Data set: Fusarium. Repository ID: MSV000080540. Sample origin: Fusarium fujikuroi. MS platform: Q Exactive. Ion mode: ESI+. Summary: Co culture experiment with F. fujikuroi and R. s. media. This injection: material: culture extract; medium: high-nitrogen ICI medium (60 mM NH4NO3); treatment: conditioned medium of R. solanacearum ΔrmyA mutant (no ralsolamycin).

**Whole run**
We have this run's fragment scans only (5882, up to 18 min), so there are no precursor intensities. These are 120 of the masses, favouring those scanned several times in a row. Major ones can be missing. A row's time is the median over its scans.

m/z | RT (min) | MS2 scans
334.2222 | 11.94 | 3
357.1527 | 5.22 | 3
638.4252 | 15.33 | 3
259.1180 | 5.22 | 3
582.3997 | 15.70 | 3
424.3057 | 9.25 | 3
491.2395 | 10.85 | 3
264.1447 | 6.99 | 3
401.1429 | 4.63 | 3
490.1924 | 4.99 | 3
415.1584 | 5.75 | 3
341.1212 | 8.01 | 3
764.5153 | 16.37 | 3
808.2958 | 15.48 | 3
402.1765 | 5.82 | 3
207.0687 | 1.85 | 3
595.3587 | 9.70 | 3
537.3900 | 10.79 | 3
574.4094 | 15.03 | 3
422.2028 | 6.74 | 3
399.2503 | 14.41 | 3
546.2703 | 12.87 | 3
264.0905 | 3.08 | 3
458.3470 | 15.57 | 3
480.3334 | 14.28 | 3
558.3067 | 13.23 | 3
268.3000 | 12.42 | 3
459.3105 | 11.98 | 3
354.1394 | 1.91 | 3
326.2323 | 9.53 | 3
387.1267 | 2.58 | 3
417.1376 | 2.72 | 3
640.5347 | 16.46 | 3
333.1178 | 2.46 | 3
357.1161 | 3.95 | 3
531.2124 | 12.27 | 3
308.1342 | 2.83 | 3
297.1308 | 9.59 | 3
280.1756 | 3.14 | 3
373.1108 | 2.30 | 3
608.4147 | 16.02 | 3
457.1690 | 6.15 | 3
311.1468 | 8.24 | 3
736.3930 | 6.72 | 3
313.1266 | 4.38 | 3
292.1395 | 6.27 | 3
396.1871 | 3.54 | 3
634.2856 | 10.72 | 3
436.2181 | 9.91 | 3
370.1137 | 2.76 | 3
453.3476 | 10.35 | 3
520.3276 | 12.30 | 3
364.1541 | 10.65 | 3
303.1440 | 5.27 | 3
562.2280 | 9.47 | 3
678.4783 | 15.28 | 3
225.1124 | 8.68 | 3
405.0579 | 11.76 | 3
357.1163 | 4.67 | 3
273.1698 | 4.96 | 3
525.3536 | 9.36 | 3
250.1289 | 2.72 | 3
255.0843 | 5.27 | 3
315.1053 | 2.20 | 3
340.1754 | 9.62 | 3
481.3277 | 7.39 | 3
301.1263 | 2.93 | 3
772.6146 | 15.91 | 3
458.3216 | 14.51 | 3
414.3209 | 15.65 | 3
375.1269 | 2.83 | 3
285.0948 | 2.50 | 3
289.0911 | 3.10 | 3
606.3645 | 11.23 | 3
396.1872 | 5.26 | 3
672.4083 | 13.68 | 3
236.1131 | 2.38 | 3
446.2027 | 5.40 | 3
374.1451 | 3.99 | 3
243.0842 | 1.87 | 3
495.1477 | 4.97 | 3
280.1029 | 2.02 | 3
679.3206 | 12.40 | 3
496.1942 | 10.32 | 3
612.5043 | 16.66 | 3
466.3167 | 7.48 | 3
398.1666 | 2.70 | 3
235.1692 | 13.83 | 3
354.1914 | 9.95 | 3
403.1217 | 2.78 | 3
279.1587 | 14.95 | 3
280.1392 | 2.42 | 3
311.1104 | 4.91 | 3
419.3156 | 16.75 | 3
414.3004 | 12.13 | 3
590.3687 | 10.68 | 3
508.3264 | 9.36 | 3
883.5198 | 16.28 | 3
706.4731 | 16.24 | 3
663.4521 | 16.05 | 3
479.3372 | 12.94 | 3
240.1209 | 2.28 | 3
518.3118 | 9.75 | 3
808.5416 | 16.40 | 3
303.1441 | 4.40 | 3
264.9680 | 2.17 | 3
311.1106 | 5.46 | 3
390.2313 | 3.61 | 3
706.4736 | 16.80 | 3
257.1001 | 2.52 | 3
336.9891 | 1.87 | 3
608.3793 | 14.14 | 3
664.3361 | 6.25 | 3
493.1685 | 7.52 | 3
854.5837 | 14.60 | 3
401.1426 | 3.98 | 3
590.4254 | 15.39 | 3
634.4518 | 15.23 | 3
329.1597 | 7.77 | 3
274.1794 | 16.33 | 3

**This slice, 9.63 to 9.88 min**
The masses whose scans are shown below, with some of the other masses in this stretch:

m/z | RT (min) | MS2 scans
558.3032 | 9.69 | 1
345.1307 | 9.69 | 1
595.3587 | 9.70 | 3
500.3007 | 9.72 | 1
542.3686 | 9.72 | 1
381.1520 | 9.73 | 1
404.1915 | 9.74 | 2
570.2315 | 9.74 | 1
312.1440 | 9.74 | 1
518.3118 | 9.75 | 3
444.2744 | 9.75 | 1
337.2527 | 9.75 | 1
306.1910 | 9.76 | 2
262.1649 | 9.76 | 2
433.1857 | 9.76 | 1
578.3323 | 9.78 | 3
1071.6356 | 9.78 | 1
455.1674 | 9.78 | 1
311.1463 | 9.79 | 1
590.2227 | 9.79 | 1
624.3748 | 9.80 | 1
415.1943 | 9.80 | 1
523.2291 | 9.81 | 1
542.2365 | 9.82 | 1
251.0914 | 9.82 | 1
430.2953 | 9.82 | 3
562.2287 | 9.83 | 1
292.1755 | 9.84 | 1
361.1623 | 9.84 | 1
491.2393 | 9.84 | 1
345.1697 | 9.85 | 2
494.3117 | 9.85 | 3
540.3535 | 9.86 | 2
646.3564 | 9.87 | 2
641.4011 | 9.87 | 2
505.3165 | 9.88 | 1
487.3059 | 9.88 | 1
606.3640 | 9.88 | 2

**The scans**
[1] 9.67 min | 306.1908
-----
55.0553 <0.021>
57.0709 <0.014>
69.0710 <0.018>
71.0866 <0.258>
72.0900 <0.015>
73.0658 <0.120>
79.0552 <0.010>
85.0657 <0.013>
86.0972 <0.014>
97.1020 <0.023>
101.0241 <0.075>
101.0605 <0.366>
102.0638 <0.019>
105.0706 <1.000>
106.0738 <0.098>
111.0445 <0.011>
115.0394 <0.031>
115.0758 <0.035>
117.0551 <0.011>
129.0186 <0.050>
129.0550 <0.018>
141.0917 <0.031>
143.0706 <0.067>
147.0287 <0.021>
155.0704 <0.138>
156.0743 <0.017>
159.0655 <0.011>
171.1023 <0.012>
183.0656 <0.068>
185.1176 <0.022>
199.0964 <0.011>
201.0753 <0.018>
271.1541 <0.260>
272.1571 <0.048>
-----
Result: Likely formula C14H24O6 ([M+NH4]+, ion C14H28NO6+). (p = 0.99).
Assigned peaks:
- m/z 271.1541 C14H23O5+ loss of H2O + NH3
- m/z 155.0704 C8H11O3+
- m/z 129.0186 C5H5O4+
- m/z 105.0706 C8H9+
- m/z 101.0605 C5H9O2+
- m/z 101.0241 C4H5O3+
- m/z 73.0658 C4H9O+
- m/z 71.0866 C5H11+

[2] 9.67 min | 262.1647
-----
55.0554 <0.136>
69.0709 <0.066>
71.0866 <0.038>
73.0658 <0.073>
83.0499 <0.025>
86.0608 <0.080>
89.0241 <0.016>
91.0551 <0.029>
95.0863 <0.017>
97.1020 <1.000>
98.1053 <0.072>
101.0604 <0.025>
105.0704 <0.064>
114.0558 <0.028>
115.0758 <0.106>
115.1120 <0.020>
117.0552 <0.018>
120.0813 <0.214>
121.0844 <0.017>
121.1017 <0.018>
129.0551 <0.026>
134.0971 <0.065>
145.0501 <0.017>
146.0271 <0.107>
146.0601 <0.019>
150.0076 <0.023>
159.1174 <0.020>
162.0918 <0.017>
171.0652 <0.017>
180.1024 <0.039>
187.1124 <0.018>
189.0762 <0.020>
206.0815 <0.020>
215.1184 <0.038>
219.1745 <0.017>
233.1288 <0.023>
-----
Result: The ion is C12H24NO5+. (p = 0.91).
Assigned peaks:
- m/z 115.0758 C6H11O2+ loss of C6H13NO3
- m/z 105.0704 C8H9+
- m/z 97.1020 C7H13+ loss of C5H11NO5
- m/z 73.0658 C4H9O+ loss of C8H15NO4
- m/z 69.0709 C5H9+ loss of C7H15NO5
- m/z 55.0554 C4H7+

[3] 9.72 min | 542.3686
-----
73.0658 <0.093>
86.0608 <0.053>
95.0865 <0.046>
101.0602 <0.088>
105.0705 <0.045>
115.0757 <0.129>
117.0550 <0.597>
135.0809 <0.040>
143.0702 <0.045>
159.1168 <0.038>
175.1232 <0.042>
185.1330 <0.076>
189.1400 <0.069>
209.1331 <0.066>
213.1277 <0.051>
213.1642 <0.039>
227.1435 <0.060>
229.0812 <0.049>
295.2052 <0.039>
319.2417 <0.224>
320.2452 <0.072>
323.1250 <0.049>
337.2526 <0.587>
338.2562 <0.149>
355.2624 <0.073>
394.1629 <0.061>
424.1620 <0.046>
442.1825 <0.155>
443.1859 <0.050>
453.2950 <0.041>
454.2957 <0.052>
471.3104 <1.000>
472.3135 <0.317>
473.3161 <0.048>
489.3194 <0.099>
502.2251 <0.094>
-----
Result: Likely formula C29H48O8 ([M+NH4]+, ion C29H52NO8+). (p = 0.95). Likely class: Steroids and steroid derivatives.
Assigned peaks:
- m/z 471.3104 C29H43O5+
- m/z 454.2957 C28H40NO4+
- m/z 227.1435 C16H19O+
- m/z 213.1277 C15H17O+
- m/z 209.1331 C16H17+
- m/z 185.1330 C14H17+
- m/z 135.0809 C9H11O+
- m/z 117.0550 C5H9O3+
- m/z 115.0757 C6H11O2+
- m/z 105.0705 C8H9+
- m/z 101.0602 C5H9O2+
- m/z 95.0865 C7H11+
- m/z 73.0658 C4H9O+

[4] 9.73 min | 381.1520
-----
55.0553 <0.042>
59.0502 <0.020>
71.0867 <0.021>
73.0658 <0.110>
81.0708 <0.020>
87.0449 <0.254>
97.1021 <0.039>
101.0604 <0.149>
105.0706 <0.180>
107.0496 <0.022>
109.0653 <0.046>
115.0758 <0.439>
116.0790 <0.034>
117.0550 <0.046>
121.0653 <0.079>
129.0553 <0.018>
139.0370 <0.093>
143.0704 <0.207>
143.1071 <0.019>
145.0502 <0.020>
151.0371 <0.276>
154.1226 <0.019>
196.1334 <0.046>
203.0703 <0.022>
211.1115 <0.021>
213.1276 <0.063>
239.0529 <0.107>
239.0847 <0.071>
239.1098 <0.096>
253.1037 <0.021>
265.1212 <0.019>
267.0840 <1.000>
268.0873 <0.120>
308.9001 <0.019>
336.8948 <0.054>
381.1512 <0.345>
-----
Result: Ion formula probably C17H26NaO8+. (p = 0.56).
Assigned peaks:
- m/z 381.1512 precursor
- m/z 267.0840 C11H16NaO6+ loss of C6H10O2
- m/z 239.0529 C9H12NaO6+ loss of C8H14O2
- m/z 213.1276 C15H17O+
- m/z 151.0371 C6H8NaO3+
- m/z 139.0370 C5H8NaO3+
- m/z 121.0653 C8H9O+
- m/z 117.0550 C5H9O3+
- m/z 115.0758 C6H11O2+
- m/z 109.0653 C7H9O+
- m/z 105.0706 C8H9+
- m/z 101.0604 C5H9O2+
- m/z 87.0449 C4H7O2+
- m/z 73.0658 C4H9O+
- m/z 55.0553 C4H7+

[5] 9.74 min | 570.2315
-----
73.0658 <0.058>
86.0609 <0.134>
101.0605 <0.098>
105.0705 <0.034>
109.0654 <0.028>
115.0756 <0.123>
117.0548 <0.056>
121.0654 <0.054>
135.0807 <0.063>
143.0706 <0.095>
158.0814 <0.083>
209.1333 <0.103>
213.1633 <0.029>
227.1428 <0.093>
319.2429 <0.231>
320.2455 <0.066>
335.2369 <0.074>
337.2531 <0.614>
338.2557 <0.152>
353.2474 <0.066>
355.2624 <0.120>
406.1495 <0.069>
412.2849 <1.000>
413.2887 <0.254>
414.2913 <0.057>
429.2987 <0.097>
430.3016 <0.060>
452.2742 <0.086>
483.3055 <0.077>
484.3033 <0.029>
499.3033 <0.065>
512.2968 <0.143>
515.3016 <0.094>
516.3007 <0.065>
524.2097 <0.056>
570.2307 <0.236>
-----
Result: Ion formula probably C28H37NNaO10+. This ion alone may not settle the call.

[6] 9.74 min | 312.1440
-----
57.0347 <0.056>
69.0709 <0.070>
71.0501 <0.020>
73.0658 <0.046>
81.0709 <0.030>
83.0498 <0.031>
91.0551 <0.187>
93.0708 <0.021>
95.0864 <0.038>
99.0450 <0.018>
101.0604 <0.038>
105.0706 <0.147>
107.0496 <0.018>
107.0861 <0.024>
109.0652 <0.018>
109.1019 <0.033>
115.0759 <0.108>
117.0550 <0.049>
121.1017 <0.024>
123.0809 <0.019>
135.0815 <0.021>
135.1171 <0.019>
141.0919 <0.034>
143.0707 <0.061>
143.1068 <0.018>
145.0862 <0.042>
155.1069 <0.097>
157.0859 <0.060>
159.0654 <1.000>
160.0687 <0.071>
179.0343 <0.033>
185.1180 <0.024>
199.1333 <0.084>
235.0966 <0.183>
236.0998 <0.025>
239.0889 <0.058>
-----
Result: The ion is C15H22NO6+. (p = 1.00).
Assigned peaks:
- m/z 235.0966 C13H15O4+ loss of C2H7NO2
- m/z 199.1333 C11H19O3+ loss of C4H3NO3
- m/z 159.0654 C7H11O4+ loss of C8H11NO2
- m/z 157.0859 C8H13O3+ loss of C7H9NO3
- m/z 155.1069 C9H15O2+ loss of C6H7NO4
- m/z 145.0862 C7H13O3+ loss of C8H9NO3
- m/z 117.0550 C5H9O3+ loss of C10H13NO3
- m/z 115.0759 C6H11O2+ loss of C9H11NO4
- m/z 105.0706 C8H9+
- m/z 91.0551 C7H7+
- m/z 73.0658 C4H9O+
- m/z 69.0709 C5H9+
- m/z 57.0347 C3H5O+

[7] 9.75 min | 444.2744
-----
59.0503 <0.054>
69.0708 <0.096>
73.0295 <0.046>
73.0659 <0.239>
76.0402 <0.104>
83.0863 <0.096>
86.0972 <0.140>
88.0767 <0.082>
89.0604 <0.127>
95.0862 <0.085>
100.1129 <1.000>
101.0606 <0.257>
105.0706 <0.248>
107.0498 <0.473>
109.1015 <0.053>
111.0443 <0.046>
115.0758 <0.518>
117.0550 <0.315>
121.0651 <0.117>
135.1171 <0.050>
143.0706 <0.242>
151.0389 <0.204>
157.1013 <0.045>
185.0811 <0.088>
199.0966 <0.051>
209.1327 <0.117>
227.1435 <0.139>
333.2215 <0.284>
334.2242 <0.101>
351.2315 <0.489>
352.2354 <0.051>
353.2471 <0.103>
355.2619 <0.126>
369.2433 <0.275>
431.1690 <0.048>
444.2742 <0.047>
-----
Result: Ion formula probably C26H38NO5+. (p = 0.72).
Assigned peaks:
- m/z 444.2742 precursor
- m/z 369.2433 C24H33O3+ loss of C2H5NO2
- m/z 353.2471 C24H33O2+ loss of C2H5NO3
- m/z 351.2315 C24H31O2+ loss of C2H7NO3
- m/z 333.2215 C24H29O+
- m/z 227.1435 C16H19O+
- m/z 209.1327 C16H17+
- m/z 199.0966 C10H15O4+
- m/z 185.0811 C9H13O4+
- m/z 157.1013 C12H13+
- m/z 151.0389 C8H7O3+
- m/z 135.1171 C10H15+
- m/z 121.0651 C8H9O+
- m/z 117.0550 C5H9O3+
- m/z 115.0758 C6H11O2+
- m/z 111.0443 C6H7O2+
- m/z 109.1015 C8H13+
- m/z 107.0498 C7H7O+
- m/z 105.0706 C8H9+
- m/z 101.0606 C5H9O2+
- m/z 100.1129 C6H14N+
- m/z 95.0862 C7H11+
- m/z 88.0767 C4H10NO+
- m/z 86.0972 C5H12N+
- m/z 83.0863 C6H11+
- m/z 76.0402 C2H6NO2+
- m/z 73.0659 C4H9O+
- m/z 73.0295 C3H5O2+
- m/z 69.0708 C5H9+
- m/z 59.0503 C3H7O+

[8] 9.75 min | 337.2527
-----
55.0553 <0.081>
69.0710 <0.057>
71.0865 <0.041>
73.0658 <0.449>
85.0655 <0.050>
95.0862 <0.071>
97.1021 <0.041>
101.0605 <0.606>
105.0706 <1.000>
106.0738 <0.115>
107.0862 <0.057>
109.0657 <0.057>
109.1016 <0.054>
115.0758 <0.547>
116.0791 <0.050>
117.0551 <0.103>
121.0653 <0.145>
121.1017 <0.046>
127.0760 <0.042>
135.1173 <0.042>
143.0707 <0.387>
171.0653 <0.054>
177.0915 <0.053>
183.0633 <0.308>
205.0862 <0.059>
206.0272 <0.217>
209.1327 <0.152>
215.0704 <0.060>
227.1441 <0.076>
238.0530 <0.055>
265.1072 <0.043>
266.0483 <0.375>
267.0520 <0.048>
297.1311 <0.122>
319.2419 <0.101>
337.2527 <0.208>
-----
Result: Ion formula probably C24H33O+. May be an in-source fragment. Much of the strong signal is not assigned to this ion.

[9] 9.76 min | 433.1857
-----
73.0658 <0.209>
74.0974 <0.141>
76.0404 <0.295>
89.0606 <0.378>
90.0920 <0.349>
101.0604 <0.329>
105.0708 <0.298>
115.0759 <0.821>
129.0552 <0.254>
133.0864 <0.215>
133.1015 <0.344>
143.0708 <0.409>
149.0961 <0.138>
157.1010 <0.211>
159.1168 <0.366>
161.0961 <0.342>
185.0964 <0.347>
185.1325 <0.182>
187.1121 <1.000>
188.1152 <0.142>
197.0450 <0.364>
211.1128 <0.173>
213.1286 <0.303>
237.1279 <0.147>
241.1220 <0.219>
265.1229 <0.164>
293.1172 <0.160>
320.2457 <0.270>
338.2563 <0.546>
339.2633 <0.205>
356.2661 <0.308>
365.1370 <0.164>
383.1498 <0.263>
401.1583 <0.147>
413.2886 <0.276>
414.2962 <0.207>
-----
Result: Likely formula C23H28O8 ([M+H]+, ion C23H29O8+). (p = 0.95).
Assigned peaks:
- m/z 383.1498 C22H23O6+
- m/z 265.1229 C18H17O2+ loss of C5H12O6
- m/z 241.1220 C16H17O2+ loss of C7H12O6
- m/z 237.1279 C17H17O+ loss of C6H12O7
- m/z 213.1286 C15H17O+
- m/z 211.1128 C15H15O+
- m/z 197.0450 C9H9O5+
- m/z 187.1121 C13H15O+
- m/z 185.1325 C14H17+
- m/z 185.0964 C13H13O+
- m/z 161.0961 C11H13O+
- m/z 159.1168 C12H15+
- m/z 157.1010 C12H13+
- m/z 149.0961 C10H13O+
- m/z 133.1015 C10H13+
- m/z 133.0864 C6H13O3+
- m/z 129.0552 C6H9O3+
- m/z 115.0759 C6H11O2+
- m/z 105.0708 C8H9+
- m/z 101.0604 C5H9O2+
- m/z 89.0606 C4H9O2+
- m/z 73.0658 C4H9O+

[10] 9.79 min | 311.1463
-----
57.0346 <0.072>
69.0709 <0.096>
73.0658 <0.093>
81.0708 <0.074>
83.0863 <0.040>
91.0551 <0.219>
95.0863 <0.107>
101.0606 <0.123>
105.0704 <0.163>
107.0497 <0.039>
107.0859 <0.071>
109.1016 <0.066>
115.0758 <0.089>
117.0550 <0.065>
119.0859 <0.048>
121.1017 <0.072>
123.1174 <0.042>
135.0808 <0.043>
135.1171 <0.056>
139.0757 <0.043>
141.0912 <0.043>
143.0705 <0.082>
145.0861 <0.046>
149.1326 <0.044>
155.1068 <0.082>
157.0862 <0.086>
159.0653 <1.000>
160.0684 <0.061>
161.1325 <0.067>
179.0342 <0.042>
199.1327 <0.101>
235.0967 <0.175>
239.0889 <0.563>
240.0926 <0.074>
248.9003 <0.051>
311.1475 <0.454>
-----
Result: Ion formula probably C14H24NaO6+. (p = 0.56).
Assigned peaks:
- m/z 311.1475 precursor
- m/z 239.0889 C10H16NaO5+ loss of C4H8O
- m/z 199.1327 C11H19O3+ loss of C3H5NaO3
- m/z 161.1325 C12H17+
- m/z 159.0653 C7H11O4+ loss of C7H13NaO2
- m/z 157.0862 C8H13O3+ loss of C6H11NaO3
- m/z 155.1068 C9H15O2+ loss of C5H9NaO4
- m/z 149.1326 C11H17+ loss of C3H7NaO6
- m/z 145.0861 C7H13O3+ loss of C7H11NaO3
- m/z 141.0912 C8H13O2+ loss of C6H11NaO4
- m/z 139.0757 C8H11O2+ loss of C6H13NaO4
- m/z 135.1171 C10H15+ loss of C4H9NaO6
- m/z 135.0808 C9H11O+
- m/z 123.1174 C9H15+ loss of C5H9NaO6
- m/z 121.1017 C9H13+ loss of C5H11NaO6
- m/z 119.0859 C9H11+
- m/z 117.0550 C5H9O3+ loss of C9H15NaO3
- m/z 115.0758 C6H11O2+ loss of C8H13NaO4
- m/z 109.1016 C8H13+
- m/z 107.0859 C8H11+
- m/z 105.0704 C8H9+
- m/z 101.0606 C5H9O2+
- m/z 95.0863 C7H11+
- m/z 91.0551 C7H7+
- m/z 81.0708 C6H9+
- m/z 73.0658 C4H9O+
- m/z 69.0709 C5H9+
- m/z 57.0346 C3H5O+

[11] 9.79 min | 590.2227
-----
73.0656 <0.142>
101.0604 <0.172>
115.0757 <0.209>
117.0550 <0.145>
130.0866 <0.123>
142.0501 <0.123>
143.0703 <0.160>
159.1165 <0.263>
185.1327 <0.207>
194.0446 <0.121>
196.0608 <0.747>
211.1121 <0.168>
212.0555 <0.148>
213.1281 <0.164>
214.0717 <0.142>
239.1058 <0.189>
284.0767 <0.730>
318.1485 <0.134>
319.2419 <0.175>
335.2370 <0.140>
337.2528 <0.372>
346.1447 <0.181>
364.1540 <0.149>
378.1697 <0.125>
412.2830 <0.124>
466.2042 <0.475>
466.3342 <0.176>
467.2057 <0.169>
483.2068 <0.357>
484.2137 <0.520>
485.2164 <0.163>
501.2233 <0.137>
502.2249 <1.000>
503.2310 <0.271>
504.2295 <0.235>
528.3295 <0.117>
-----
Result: Ion formula probably C29H36NO12+. (p = 0.55).
Assigned peaks:
- m/z 502.2249 C27H34O9+•
- m/z 484.2137 C27H32O8+•
- m/z 378.1697 C23H24NO4+
- m/z 364.1540 C22H22NO4+
- m/z 346.1447 C22H20NO3+
- m/z 337.2528 C24H33O+
- m/z 335.2370 C24H31O+
- m/z 319.2419 C24H31+
- m/z 318.1485 C21H20NO2+
- m/z 284.0767 C12H14NO7+
- m/z 214.0717 C9H12NO5+
- m/z 213.1281 C15H17O+
- m/z 212.0555 C9H10NO5+
- m/z 211.1121 C15H15O+
- m/z 196.0608 C9H10NO4+
- m/z 194.0446 C9H8NO4+
- m/z 185.1327 C14H17+
- m/z 159.1165 C12H15+
- m/z 142.0501 C6H8NO3+
- m/z 130.0866 C6H12NO2+
- m/z 117.0550 C5H9O3+
- m/z 115.0757 C6H11O2+
- m/z 101.0604 C5H9O2+
- m/z 73.0656 C4H9O+

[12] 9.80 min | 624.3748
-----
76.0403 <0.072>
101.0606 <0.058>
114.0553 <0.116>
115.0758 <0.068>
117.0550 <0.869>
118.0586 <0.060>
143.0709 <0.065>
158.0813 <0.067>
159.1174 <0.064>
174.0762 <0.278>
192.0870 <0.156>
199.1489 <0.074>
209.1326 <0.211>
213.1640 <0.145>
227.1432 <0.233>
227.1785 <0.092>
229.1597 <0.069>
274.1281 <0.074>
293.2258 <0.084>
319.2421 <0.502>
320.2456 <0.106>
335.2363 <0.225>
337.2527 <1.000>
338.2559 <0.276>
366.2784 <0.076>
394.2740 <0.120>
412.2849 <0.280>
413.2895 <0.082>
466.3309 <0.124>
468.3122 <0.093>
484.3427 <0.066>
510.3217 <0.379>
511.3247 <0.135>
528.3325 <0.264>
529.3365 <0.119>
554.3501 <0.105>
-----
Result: Likely formula C33H53NO10 ([M+H]+, ion C33H54NO10+). (p = 0.82). Likely class: Steroids and steroid derivatives.
Assigned peaks:
- m/z 528.3325 C31H46NO6+
- m/z 510.3217 C31H44NO5+
- m/z 484.3427 C30H46NO4+ loss of C3H8O6
- m/z 412.2849 C26H38NO3+
- m/z 394.2740 C23H38O5+•
- m/z 337.2527 C24H33O+
- m/z 335.2363 C24H31O+
- m/z 319.2421 C24H31+
- m/z 293.2258 C22H29+
- m/z 274.1281 C12H20NO6+
- m/z 229.1597 C16H21O+
- m/z 227.1432 C16H19O+
- m/z 213.1640 C16H21+
- m/z 209.1326 C16H17+
- m/z 199.1489 C15H19+
- m/z 192.0870 C7H14NO5+
- m/z 174.0762 C7H12NO4+
- m/z 159.1174 C12H15+
- m/z 158.0813 C7H12NO3+
- m/z 117.0550 C5H9O3+
- m/z 115.0758 C6H11O2+
- m/z 114.0553 C5H8NO2+
- m/z 101.0606 C5H9O2+
- m/z 76.0403 C2H6NO2+

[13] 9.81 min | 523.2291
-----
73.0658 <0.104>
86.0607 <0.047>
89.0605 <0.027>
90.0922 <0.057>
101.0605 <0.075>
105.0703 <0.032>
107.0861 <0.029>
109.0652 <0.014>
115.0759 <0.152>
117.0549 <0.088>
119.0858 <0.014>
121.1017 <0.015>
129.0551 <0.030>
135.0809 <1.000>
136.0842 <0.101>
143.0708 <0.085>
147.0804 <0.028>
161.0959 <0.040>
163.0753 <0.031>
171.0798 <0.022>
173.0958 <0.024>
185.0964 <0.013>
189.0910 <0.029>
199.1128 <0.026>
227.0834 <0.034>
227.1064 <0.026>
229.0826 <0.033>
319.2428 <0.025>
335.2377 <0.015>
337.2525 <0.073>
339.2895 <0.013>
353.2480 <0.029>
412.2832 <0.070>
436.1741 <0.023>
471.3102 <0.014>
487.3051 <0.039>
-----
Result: Low-mass fragments fit 117.0549 C5H9O3+, 101.0605 C5H9O2+, 90.0922 C4H12NO+, 73.0658 C4H9O+. Formula: undetermined. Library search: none.

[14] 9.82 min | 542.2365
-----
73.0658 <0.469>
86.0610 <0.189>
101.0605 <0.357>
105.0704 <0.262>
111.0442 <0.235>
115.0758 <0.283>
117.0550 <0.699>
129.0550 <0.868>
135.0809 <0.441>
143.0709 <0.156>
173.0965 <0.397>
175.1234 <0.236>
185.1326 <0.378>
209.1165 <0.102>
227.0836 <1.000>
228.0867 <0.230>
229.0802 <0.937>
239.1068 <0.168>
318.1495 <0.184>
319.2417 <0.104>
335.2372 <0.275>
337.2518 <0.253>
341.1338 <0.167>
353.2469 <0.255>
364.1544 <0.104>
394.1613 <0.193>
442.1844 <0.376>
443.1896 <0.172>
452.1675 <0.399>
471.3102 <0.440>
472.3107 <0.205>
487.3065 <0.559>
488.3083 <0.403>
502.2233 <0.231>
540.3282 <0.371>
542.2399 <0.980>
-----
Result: Low-mass fragments fit 117.0550 C5H9O3+, 105.0704 C8H9+, 101.0605 C5H9O2+, 86.0610 C4H8NO+, 73.0658 C4H9O+. Candidate ion formulas, none certain: C22H41NO12P+ 0.08. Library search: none.

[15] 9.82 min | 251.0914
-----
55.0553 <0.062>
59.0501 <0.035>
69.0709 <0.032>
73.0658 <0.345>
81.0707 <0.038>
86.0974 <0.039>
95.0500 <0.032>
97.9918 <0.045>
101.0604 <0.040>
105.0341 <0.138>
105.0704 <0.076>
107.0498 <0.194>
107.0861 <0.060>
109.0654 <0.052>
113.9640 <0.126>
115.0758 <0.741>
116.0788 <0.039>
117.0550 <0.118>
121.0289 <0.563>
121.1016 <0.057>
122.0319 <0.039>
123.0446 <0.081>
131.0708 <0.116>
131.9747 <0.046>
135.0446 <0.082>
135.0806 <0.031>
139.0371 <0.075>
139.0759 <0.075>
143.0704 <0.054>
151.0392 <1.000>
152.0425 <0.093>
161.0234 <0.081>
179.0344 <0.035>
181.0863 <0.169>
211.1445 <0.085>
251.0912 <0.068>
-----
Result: Ion formula probably C13H15O5+. (p = 0.68).
Assigned peaks:
- m/z 251.0912 precursor
- m/z 181.0863 C10H13O3+ loss of C3H2O2
- m/z 161.0234 C9H5O3+ loss of C4H10O2
- m/z 151.0392 C8H7O3+ loss of C5H8O2
- m/z 139.0759 C8H11O2+ loss of C5H4O3
- m/z 135.0446 C8H7O2+ loss of C5H8O3
- m/z 131.0708 C6H11O3+ loss of C7H4O2
- m/z 123.0446 C7H7O2+ loss of C6H8O3
- m/z 121.1016 C9H13+ loss of C4H2O5
- m/z 121.0289 C7H5O2+ loss of C6H10O3
- m/z 117.0550 C5H9O3+ loss of C8H6O2
- m/z 115.0758 C6H11O2+ loss of C7H4O3
- m/z 109.0654 C7H9O+ loss of C6H6O4
- m/z 107.0861 C8H11+ loss of C5H4O5
- m/z 107.0498 C7H7O+ loss of C6H8O4
- m/z 105.0704 C8H9+ loss of C5H6O5
- m/z 105.0341 C7H5O+ loss of C6H10O4
- m/z 101.0604 C5H9O2+ loss of C8H6O3
- m/z 73.0658 C4H9O+ loss of C9H6O4
- m/z 55.0553 C4H7+ loss of C9H8O5

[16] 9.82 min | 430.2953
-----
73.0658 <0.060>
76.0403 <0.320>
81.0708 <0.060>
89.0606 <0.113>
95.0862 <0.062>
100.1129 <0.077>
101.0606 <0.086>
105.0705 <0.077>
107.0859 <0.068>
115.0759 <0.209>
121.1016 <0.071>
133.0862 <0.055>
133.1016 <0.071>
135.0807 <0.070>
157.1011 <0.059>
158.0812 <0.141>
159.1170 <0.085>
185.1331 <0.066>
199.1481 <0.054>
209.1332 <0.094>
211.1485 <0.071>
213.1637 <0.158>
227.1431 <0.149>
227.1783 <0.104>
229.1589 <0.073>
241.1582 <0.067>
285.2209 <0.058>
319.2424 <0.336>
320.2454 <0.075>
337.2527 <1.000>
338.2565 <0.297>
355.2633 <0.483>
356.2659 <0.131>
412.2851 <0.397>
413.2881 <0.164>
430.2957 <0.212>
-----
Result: The ion is C26H40NO4+. (p = 1.00). Likely class: Steroids and steroid derivatives.
Assigned peaks:
- m/z 430.2957 precursor
- m/z 412.2851 C26H38NO3+ loss of H2O
- m/z 355.2633 C24H35O2+ loss of C2H5NO2
- m/z 337.2527 C24H33O+ loss of C2H7NO3
- m/z 319.2424 C24H31+
- m/z 285.2209 C20H29O+ loss of C6H11NO3
- m/z 241.1582 C17H21O+ loss of C9H19NO3
- m/z 229.1589 C16H21O+
- m/z 227.1431 C16H19O+
- m/z 213.1637 C16H21+
- m/z 211.1485 C16H19+
- m/z 209.1332 C16H17+
- m/z 199.1481 C15H19+
- m/z 185.1331 C14H17+
- m/z 159.1170 C12H15+
- m/z 158.0812 C7H12NO3+
- m/z 157.1011 C12H13+
- m/z 135.0807 C9H11O+
- m/z 133.1016 C10H13+
- m/z 121.1016 C9H13+
- m/z 115.0759 C6H11O2+
- m/z 107.0859 C8H11+
- m/z 105.0705 C8H9+
- m/z 101.0606 C5H9O2+
- m/z 100.1129 C6H14N+
- m/z 95.0862 C7H11+
- m/z 81.0708 C6H9+
- m/z 76.0403 C2H6NO2+
- m/z 73.0658 C4H9O+

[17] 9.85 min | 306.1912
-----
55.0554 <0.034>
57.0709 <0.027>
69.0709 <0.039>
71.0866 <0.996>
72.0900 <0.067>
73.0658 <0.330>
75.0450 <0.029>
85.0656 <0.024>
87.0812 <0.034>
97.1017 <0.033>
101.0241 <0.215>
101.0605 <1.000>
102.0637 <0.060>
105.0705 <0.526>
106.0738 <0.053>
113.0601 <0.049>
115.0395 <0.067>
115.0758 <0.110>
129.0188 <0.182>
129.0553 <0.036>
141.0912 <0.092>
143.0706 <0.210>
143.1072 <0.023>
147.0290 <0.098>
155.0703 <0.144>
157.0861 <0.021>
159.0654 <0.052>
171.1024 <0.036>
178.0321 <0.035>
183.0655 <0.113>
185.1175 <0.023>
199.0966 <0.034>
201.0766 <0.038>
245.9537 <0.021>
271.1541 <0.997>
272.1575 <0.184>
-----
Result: Likely formula C14H24O6 ([M+NH4]+, ion C14H28NO6+). (p = 0.98).
Assigned peaks:
- m/z 271.1541 C14H23O5+ loss of H2O + NH3
- m/z 159.0654 C7H11O4+ loss of C7H17NO2
- m/z 155.0703 C8H11O3+
- m/z 147.0290 C5H7O5+ loss of C9H21NO
- m/z 141.0912 C8H13O2+ loss of C6H15NO4
- m/z 129.0188 C5H5O4+
- m/z 115.0758 C6H11O2+ loss of C8H17NO4
- m/z 115.0395 C5H7O3+ loss of C9H21NO3
- m/z 113.0601 C6H9O2+ loss of C8H19NO4
- m/z 105.0705 C8H9+
- m/z 101.0605 C5H9O2+
- m/z 101.0241 C4H5O3+
- m/z 73.0658 C4H9O+
- m/z 71.0866 C5H11+

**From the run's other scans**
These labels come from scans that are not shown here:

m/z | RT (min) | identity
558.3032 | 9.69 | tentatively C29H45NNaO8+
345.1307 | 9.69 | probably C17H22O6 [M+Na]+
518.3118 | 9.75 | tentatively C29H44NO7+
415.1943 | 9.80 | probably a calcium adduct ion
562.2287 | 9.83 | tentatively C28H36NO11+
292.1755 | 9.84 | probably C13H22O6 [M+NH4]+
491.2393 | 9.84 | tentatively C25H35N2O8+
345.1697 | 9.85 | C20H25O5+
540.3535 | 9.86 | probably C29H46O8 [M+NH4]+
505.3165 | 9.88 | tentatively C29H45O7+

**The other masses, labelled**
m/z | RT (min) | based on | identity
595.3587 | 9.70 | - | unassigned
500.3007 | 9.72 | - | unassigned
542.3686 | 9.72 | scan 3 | probably C29H48O8 [M+NH4]+
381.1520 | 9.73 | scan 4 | tentatively C17H26NaO8+
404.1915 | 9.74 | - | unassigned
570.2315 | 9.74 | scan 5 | tentatively C28H37NNaO10+
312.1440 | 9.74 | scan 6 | C15H22NO6+
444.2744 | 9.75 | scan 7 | tentatively C26H38NO5+
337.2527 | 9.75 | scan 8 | tentatively C24H33O+ (the spectrum may be mixed)
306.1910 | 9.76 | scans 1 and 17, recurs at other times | probably C14H24O6 [M+NH4]+ (perhaps background, or a peak's tail)
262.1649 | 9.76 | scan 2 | C12H24NO5+
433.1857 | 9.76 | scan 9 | probably C23H28O8 [M+H]+
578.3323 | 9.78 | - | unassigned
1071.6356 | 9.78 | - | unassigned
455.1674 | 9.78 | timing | probably [M+Na]+ of the molecule that gives 433.1857 (C23H28O8)
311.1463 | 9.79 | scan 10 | tentatively C14H24NaO6+
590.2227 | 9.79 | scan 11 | tentatively C29H36NO12+
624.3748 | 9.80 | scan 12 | probably C33H53NO10 [M+H]+
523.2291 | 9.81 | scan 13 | unassigned
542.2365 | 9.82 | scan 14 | unassigned
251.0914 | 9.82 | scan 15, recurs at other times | tentatively C13H15O5+ (perhaps background, or a peak's tail)
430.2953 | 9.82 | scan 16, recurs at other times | C26H40NO4+ (perhaps background, or a peak's tail)
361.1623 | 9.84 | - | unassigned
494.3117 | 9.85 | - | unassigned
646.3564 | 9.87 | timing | probably [M+Na]+ of the molecule that gives 624.3748 (C33H53NO10)
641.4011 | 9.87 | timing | probably [M+NH4]+ of the molecule that gives 624.3748 (C33H53NO10)
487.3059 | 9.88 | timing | probably [M+H-2H2O]+ of the molecule that gives 540.3535 (C29H46O8)
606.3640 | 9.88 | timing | probably [M+H-H2O]+ of the molecule that gives 624.3748 (C33H53NO10)

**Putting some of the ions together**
- At 9.76 min, 2 masses probably come from one molecule, C23H28O8: 433.1857 [M+H]+ and 455.1674 [M+Na]+.
- At 9.80 min, 4 masses probably come from one molecule, C33H53NO10: 624.3748 [M+H]+, 646.3564 [M+Na]+, 641.4011 [M+NH4]+ and 606.3640 [M+H-H2O]+.
- At 9.86 min, 2 masses probably come from one molecule, C29H46O8: 540.3535 [M+NH4]+ and 487.3059 [M+H-2H2O]+.